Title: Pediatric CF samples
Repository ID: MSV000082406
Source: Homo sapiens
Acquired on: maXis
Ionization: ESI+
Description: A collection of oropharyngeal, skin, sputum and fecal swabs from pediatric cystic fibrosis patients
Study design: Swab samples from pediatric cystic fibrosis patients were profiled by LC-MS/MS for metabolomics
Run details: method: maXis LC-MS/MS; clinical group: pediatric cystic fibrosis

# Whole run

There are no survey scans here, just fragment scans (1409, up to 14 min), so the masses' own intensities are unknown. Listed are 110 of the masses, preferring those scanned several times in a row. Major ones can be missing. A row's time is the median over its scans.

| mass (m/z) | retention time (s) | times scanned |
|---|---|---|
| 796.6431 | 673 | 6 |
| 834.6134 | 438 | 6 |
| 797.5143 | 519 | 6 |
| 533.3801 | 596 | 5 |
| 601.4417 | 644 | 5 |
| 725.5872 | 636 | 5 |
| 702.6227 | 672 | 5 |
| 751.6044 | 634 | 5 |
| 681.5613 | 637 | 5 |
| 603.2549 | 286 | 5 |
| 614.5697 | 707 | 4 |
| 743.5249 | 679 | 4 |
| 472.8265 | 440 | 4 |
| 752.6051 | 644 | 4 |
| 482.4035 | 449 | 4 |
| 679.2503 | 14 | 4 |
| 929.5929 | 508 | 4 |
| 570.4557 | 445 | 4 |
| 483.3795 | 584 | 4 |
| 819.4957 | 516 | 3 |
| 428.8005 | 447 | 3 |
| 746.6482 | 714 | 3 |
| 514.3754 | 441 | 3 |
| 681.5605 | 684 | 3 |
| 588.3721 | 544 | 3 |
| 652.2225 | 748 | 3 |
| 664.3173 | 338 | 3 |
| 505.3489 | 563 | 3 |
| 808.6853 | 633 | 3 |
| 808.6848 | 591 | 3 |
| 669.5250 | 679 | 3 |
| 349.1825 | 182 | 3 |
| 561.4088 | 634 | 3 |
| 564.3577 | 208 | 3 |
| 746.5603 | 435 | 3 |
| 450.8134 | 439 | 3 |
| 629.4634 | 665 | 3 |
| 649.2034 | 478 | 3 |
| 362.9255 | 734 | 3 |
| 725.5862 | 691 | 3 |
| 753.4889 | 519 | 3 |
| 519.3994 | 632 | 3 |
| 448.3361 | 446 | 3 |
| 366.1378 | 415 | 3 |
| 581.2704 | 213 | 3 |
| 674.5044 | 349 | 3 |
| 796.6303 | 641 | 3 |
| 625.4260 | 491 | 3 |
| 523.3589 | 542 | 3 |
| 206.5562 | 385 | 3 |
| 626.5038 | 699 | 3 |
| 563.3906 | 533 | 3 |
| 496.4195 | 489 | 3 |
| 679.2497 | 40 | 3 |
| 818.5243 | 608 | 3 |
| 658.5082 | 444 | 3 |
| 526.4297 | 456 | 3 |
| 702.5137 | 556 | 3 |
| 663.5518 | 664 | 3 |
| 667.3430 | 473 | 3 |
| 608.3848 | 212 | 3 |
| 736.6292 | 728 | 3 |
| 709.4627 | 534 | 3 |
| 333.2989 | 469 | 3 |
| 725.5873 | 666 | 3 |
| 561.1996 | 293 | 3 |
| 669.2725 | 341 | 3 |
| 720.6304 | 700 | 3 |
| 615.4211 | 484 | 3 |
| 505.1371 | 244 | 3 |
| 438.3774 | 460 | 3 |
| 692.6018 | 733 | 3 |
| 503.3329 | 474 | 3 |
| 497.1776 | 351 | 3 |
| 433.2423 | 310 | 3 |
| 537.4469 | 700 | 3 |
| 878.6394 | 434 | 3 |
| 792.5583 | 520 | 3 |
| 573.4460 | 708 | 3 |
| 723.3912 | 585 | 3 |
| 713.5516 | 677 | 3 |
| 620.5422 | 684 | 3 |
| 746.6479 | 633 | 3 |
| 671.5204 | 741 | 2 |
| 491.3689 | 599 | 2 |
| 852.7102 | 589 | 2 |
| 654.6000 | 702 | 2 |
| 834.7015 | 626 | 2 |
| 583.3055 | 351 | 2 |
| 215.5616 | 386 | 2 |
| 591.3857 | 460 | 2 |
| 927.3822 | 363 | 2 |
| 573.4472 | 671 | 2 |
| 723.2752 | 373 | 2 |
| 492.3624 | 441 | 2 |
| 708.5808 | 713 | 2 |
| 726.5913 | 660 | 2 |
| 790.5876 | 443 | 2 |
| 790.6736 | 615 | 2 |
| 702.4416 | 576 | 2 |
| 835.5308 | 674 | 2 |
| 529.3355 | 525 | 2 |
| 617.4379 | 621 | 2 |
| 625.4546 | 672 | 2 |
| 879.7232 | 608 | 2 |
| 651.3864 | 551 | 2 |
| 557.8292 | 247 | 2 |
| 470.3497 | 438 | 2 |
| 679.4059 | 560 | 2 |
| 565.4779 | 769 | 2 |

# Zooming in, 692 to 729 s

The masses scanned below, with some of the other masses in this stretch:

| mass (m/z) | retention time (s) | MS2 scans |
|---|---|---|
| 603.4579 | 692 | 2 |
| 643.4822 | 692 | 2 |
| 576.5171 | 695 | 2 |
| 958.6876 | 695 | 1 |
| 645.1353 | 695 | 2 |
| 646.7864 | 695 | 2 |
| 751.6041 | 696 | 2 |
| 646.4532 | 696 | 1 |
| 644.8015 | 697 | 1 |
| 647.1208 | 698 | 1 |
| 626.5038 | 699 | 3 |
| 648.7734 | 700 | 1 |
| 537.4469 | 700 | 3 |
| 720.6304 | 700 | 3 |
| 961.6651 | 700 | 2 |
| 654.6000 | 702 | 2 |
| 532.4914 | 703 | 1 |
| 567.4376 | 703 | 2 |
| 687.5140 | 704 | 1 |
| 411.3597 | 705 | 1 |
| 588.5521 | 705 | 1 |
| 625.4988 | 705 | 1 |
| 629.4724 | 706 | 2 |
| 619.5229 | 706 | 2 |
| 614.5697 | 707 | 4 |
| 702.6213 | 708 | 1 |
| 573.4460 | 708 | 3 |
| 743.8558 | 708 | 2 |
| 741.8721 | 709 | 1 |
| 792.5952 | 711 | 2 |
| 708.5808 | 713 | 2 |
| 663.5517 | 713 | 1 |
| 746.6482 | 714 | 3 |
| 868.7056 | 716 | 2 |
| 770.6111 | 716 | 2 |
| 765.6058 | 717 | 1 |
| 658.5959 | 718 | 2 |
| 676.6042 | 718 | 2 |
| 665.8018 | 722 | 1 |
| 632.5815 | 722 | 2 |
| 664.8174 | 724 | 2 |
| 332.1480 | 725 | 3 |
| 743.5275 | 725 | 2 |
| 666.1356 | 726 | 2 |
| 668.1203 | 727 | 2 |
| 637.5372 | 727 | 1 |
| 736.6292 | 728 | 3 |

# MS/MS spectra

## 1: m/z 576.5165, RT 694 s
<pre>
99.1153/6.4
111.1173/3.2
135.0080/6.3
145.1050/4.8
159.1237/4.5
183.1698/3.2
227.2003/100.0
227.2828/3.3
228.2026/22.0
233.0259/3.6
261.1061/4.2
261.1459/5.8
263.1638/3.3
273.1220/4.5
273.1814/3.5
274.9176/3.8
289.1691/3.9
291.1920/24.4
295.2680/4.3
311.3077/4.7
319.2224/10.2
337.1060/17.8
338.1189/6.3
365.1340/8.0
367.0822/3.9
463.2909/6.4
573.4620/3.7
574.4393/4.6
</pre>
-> Likely formula C33H66O6 ([M+NH4]+, ion C33H70NO6+). Estimated probability 0.90. Class: Fatty Acyls.
Structure candidates for C33H66O6 [M+NH4]+, most likely first:
2-[2-[2-(2-tridecoxyethoxy)ethoxy]ethoxy]ethyl dodecanoate, CCCCCCCCCCCCCOCCOCCOCCOCCOC(=O)CCCCCCCCCCC 51%
other 49%
Peak formulas, by exact mass:
m/z 227.2003 C14H27O2+

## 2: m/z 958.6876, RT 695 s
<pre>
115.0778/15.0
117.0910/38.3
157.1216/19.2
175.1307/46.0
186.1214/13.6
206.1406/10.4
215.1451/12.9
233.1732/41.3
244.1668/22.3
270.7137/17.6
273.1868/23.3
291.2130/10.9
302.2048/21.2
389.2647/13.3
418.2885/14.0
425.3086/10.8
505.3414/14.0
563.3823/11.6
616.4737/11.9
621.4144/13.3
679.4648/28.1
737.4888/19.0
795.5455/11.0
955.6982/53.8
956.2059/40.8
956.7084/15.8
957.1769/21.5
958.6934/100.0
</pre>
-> Fragments with one fitting formula: 117.0910 C6H13O2+.

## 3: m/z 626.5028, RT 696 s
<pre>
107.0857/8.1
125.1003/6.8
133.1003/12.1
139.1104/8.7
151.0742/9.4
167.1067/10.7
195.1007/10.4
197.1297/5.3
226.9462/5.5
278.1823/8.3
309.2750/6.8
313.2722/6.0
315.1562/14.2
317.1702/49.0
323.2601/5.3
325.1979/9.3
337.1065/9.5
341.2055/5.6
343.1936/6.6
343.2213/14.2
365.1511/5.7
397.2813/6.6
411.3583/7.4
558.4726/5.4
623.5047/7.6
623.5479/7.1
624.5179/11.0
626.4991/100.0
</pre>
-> Fragments with one fitting formula: 167.1067 C10H15O2+, 133.1003 C10H13+, 107.0857 C8H11+.

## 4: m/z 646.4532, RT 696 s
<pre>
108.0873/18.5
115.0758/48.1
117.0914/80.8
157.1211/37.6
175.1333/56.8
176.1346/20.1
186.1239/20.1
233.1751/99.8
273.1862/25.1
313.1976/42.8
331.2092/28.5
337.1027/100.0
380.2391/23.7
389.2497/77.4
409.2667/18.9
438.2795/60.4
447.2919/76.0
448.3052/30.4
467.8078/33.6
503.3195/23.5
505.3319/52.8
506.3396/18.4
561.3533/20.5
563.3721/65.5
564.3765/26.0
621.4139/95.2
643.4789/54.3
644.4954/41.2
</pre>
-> Fragments with one fitting formula: 117.0914 C6H13O2+, 115.0758 C6H11O2+.

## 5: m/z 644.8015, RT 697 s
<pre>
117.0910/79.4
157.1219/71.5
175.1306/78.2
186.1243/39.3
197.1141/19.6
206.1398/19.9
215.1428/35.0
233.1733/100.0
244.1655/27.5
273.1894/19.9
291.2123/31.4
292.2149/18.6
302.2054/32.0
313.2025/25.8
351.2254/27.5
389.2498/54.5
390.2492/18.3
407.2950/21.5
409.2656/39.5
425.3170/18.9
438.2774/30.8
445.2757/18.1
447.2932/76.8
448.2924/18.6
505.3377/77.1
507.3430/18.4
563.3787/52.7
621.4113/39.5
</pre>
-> Fragments with one fitting formula: 157.1219 C9H17O2+, 117.0910 C6H13O2+.

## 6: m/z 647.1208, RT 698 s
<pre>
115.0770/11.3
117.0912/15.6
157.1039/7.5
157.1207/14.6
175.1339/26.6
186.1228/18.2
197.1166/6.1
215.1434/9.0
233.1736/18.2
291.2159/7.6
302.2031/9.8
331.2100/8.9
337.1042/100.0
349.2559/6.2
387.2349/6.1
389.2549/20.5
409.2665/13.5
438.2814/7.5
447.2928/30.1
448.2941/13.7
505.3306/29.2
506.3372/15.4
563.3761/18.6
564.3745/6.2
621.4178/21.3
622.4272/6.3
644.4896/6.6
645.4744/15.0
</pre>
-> Fragments with one fitting formula: 117.0912 C6H13O2+.

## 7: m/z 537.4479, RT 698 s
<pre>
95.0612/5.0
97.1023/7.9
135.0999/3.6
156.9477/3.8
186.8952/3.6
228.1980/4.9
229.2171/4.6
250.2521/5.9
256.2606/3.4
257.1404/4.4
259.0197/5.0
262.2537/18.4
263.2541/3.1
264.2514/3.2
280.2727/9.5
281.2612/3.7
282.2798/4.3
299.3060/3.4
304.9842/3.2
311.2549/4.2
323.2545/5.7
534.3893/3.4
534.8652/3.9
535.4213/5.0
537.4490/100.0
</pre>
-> Tentative composition C31H62NaO5+. This ion alone may not settle the call.

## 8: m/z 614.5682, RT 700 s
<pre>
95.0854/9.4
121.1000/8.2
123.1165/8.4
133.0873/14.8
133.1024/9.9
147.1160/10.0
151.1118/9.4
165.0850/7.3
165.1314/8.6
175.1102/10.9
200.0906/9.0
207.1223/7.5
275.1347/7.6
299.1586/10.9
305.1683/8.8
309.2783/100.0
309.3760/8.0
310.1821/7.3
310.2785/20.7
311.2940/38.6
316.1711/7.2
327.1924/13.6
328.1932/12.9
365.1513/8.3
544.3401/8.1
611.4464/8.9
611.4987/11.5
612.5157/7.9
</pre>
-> Tentative composition C37H76NO5+. This scan alone may not settle the call. Estimated probability 0.77.
Peak formulas, by exact mass:
m/z 95.0854 C7H11+
m/z 121.1000 C9H13+
m/z 123.1165 C9H15+
m/z 147.1160 C11H15+
m/z 151.1118 C10H15O+
m/z 207.1223 C9H19O5+
m/z 309.2783 C20H37O2+
m/z 311.2940 C20H39O2+

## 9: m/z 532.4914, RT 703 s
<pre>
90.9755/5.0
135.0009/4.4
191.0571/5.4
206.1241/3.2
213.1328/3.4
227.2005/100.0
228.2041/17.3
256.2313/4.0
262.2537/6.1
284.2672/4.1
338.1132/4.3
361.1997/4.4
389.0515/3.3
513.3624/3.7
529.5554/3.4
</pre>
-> Likely formula C31H62O5 ([M+NH4]+, ion C31H66NO5+). This scan alone may not settle the call. Estimated probability 0.92.
Structure candidates for C31H62O5 [M+NH4]+, most likely first:
2-[2-(2-tridecoxyethoxy)ethoxy]ethyl dodecanoate, CCCCCCCCCCCCCOCCOCCOCCOC(=O)CCCCCCCCCCC 44%
other 56%
Peak formulas, by exact mass:
m/z 227.2005 C14H27O2+

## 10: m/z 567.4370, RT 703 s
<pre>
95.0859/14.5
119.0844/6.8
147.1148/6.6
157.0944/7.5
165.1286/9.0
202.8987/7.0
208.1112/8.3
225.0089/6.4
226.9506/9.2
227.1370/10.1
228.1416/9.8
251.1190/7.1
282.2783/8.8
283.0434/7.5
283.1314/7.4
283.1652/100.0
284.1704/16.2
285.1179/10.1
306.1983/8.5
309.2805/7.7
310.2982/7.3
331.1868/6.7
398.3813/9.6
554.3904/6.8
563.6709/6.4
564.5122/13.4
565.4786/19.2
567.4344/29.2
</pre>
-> Fragments with one fitting formula: 119.0844 C9H11+, 95.0859 C7H11+.

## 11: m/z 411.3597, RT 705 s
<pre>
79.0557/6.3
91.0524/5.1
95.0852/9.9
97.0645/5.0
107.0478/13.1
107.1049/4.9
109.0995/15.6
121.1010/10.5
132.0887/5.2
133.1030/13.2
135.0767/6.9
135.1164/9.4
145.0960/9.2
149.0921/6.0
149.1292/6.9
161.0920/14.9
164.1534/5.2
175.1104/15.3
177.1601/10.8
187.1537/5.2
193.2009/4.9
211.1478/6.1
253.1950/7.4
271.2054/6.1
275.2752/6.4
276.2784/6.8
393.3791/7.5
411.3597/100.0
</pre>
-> Tentative composition C29H47O+. This scan alone may not settle the call.

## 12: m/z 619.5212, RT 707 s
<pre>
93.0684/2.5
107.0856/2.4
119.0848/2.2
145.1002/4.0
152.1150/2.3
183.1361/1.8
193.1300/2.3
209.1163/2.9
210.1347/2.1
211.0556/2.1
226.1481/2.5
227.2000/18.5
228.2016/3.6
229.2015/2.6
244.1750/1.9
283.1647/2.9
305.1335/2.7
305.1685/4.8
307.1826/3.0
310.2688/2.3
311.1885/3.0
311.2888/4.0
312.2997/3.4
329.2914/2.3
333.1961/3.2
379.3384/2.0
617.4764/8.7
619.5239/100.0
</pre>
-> Fragments with one fitting formula: 145.1002 C11H13+, 119.0848 C9H11+, 107.0856 C8H11+.

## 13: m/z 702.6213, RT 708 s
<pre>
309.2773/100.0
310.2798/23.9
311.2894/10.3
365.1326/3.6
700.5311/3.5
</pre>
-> Tentative composition C41H84NO7+. Estimated probability 0.55.
Peak formulas, by exact mass:
m/z 309.2773 C20H37O2+

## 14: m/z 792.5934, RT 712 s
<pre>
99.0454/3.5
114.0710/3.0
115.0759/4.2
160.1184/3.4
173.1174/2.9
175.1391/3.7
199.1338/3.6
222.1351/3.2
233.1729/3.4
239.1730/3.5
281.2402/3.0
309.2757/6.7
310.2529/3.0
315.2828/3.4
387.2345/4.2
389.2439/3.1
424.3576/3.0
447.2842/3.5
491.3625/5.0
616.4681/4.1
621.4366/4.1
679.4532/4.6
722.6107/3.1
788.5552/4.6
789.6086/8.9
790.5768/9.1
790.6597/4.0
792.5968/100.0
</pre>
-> The ion is C44H83NNaO9+. This ion alone may not settle the call.

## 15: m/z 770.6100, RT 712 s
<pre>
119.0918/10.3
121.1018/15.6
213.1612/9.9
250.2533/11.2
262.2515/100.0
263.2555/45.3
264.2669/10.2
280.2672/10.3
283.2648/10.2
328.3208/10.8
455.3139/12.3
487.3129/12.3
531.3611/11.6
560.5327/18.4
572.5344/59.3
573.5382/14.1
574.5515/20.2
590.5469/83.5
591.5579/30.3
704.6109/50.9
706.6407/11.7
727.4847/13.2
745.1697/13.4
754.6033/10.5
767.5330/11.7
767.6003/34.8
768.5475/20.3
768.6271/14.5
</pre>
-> Likely formula C44H83NO9 ([M+H]+, ion C44H84NO9+). Estimated probability 0.81. Class: Sphingolipids.
Peak formulas, by exact mass:
m/z 121.1018 C9H13+
m/z 250.2533 C17H32N+
m/z 262.2515 C18H32N+
m/z 264.2669 C18H34N+
m/z 328.3208 C20H42NO2+
m/z 487.3129 C25H45NO8+•
m/z 560.5327 C41H68+•
m/z 574.5515 C38H72NO2+
m/z 590.5469 C38H72NO3+

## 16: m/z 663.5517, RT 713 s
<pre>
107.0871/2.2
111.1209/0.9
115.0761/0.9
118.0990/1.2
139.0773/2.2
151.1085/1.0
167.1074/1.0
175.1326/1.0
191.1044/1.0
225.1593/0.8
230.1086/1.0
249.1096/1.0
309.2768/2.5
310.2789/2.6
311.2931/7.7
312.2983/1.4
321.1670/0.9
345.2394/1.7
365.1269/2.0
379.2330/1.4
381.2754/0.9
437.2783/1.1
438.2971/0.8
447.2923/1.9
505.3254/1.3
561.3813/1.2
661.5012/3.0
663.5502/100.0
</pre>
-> Tentative composition C41H75O6+.

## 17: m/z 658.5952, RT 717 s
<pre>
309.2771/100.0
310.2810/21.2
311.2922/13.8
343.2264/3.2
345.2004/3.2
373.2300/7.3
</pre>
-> Tentative composition C39H80NO6+. Estimated probability 0.59.
Structure candidates for C39H76O6 [M+NH4]+, most likely first:
CCCCCCCCC=CCCCCCCCC(=O)OCCOCCOCCOCCOCCCCCCCCCCCCC (in silico) 15%
other 85%
Peak formulas, by exact mass:
m/z 309.2771 C20H37O2+
m/z 311.2922 C20H39O2+

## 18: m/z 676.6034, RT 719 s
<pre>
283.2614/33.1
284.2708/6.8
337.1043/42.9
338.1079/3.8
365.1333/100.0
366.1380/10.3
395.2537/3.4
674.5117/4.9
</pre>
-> Tentative composition C39H82NO7+.

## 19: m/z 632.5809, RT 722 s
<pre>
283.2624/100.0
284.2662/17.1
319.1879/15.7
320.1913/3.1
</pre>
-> [M+NH4]+ of C37H74O6; a weak lead is CCCCCCCCCCCCCCCC(=O)OCCOCCOCCOCCOCCCCCCCCCCCCC or something close to it. Estimated probability 0.52. Class: Fatty Acyls.
Structure candidates for C37H74O6 [M+NH4]+, most likely first:
CCCCCCCCCCCCCCCC(=O)OCCOCCOCCOCCOCCCCCCCCCCCCC 39%
other 61%
Peak formulas, by exact mass:
m/z 283.2624 C18H35O2+

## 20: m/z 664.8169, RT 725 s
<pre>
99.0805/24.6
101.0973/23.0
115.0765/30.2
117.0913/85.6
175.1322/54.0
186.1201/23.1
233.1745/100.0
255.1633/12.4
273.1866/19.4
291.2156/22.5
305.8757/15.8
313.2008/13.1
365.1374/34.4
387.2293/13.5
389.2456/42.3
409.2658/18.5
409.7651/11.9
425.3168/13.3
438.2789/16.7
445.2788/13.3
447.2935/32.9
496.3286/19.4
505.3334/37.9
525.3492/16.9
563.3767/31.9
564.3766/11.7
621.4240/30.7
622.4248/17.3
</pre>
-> Fragments with one fitting formula: 117.0913 C6H13O2+, 99.0805 C6H11O+.

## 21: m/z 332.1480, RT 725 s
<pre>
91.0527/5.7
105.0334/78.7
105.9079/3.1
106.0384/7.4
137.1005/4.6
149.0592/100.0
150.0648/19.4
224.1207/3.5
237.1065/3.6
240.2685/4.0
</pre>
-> Best structure, with high confidence: Diethylene glycol dibenzoate, O=C(OCCOCCOC(=O)c1ccccc1)c1ccccc1 (C18H18O5, [M+NH4]+). Estimated probability 0.91. Class: Benzene and substituted derivatives. This scan alone may not settle the call.
Structure candidates for C18H18O5 [M+NH4]+, most likely first:
Diethylene glycol dibenzoate, O=C(OCCOCCOC(=O)c1ccccc1)c1ccccc1 91%
other 9%
Peak formulas, by exact mass:
m/z 105.0334 C7H5O+ benzoyl
m/z 149.0592 C9H9O2+

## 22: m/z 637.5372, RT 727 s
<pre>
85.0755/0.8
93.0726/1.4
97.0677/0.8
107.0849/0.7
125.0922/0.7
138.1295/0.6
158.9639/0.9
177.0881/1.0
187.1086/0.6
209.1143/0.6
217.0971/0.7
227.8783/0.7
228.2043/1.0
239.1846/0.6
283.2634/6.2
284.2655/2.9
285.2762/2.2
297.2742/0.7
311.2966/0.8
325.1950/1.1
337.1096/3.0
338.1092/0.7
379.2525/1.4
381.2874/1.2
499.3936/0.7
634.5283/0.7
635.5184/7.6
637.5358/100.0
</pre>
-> Comes out with scan 19, and together they fit one molecule, C37H74O6, as [M+NH4]+ there and [M+Na]+ here. Going by this scan only: Tentative composition C39H73O6+. This scan alone may not settle the call.

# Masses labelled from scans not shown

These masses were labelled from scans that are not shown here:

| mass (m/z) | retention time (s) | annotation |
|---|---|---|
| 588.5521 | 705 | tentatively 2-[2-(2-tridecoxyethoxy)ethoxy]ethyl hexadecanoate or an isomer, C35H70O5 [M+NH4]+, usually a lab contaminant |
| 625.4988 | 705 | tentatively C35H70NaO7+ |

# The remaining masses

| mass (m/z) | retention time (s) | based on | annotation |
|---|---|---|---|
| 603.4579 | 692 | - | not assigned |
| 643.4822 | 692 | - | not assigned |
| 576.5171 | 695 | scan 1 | probably C33H66O6 [M+NH4]+ |
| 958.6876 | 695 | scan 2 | not assigned |
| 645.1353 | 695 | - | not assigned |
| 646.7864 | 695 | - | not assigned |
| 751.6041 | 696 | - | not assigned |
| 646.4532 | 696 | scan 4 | not assigned |
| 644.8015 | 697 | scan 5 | not assigned |
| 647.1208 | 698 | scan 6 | not assigned |
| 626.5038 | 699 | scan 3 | not assigned |
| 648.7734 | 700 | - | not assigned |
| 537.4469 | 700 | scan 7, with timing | probably [M+Na]+ of the molecule that gives 532.4914 (C31H62O5) |
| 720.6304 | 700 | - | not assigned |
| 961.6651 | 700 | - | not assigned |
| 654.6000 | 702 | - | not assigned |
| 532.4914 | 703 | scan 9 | probably C31H62O5 [M+NH4]+ |
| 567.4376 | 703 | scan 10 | not assigned |
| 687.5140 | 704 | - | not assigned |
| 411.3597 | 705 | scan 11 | tentatively C29H47O+ |
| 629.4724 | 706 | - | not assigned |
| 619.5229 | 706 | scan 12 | not assigned |
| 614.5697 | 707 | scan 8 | tentatively C37H76NO5+ |
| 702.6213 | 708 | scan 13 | tentatively C41H84NO7+ |
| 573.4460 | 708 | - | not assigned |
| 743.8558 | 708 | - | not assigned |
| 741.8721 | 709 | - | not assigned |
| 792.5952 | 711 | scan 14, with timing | probably [M+Na]+ of the molecule that gives 770.6111 (C44H83NO9) |
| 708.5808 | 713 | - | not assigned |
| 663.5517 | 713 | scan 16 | tentatively C41H75O6+ |
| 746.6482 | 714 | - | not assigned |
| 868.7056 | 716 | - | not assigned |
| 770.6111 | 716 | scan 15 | probably C44H83NO9 [M+H]+ |
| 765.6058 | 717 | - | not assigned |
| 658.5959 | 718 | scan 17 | tentatively C39H80NO6+ |
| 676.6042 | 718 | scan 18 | tentatively C39H82NO7+ |
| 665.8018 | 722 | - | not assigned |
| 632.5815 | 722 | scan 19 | tentatively CCCCCCCCCCCCCCCC(=O)OCCOCCOCCOCCOCCCCCCCCCCCCC or an isomer, C37H74O6 [M+NH4]+, usually a lab contaminant |
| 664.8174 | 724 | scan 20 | not assigned |
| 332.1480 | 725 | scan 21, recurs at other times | likely Diethylene glycol dibenzoate, C18H18O5 [M+NH4]+, usually a lab contaminant (perhaps background, or a peak's tail) |
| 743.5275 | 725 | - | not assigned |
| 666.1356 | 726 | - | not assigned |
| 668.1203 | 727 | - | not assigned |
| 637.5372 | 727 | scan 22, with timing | tentatively C39H73O6+, though it may just be [M+Na]+ of the molecule that gives 632.5815 (C37H74O6), usually a lab contaminant |
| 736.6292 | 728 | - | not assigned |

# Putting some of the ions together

- At 703 s, 2 masses probably come from one molecule, C31H62O5: 532.4914 [M+NH4]+ and 537.4469 [M+Na]+.
- At 716 s, 2 masses probably come from one molecule, C44H83NO9: 770.6111 [M+H]+ and 792.5952 [M+Na]+.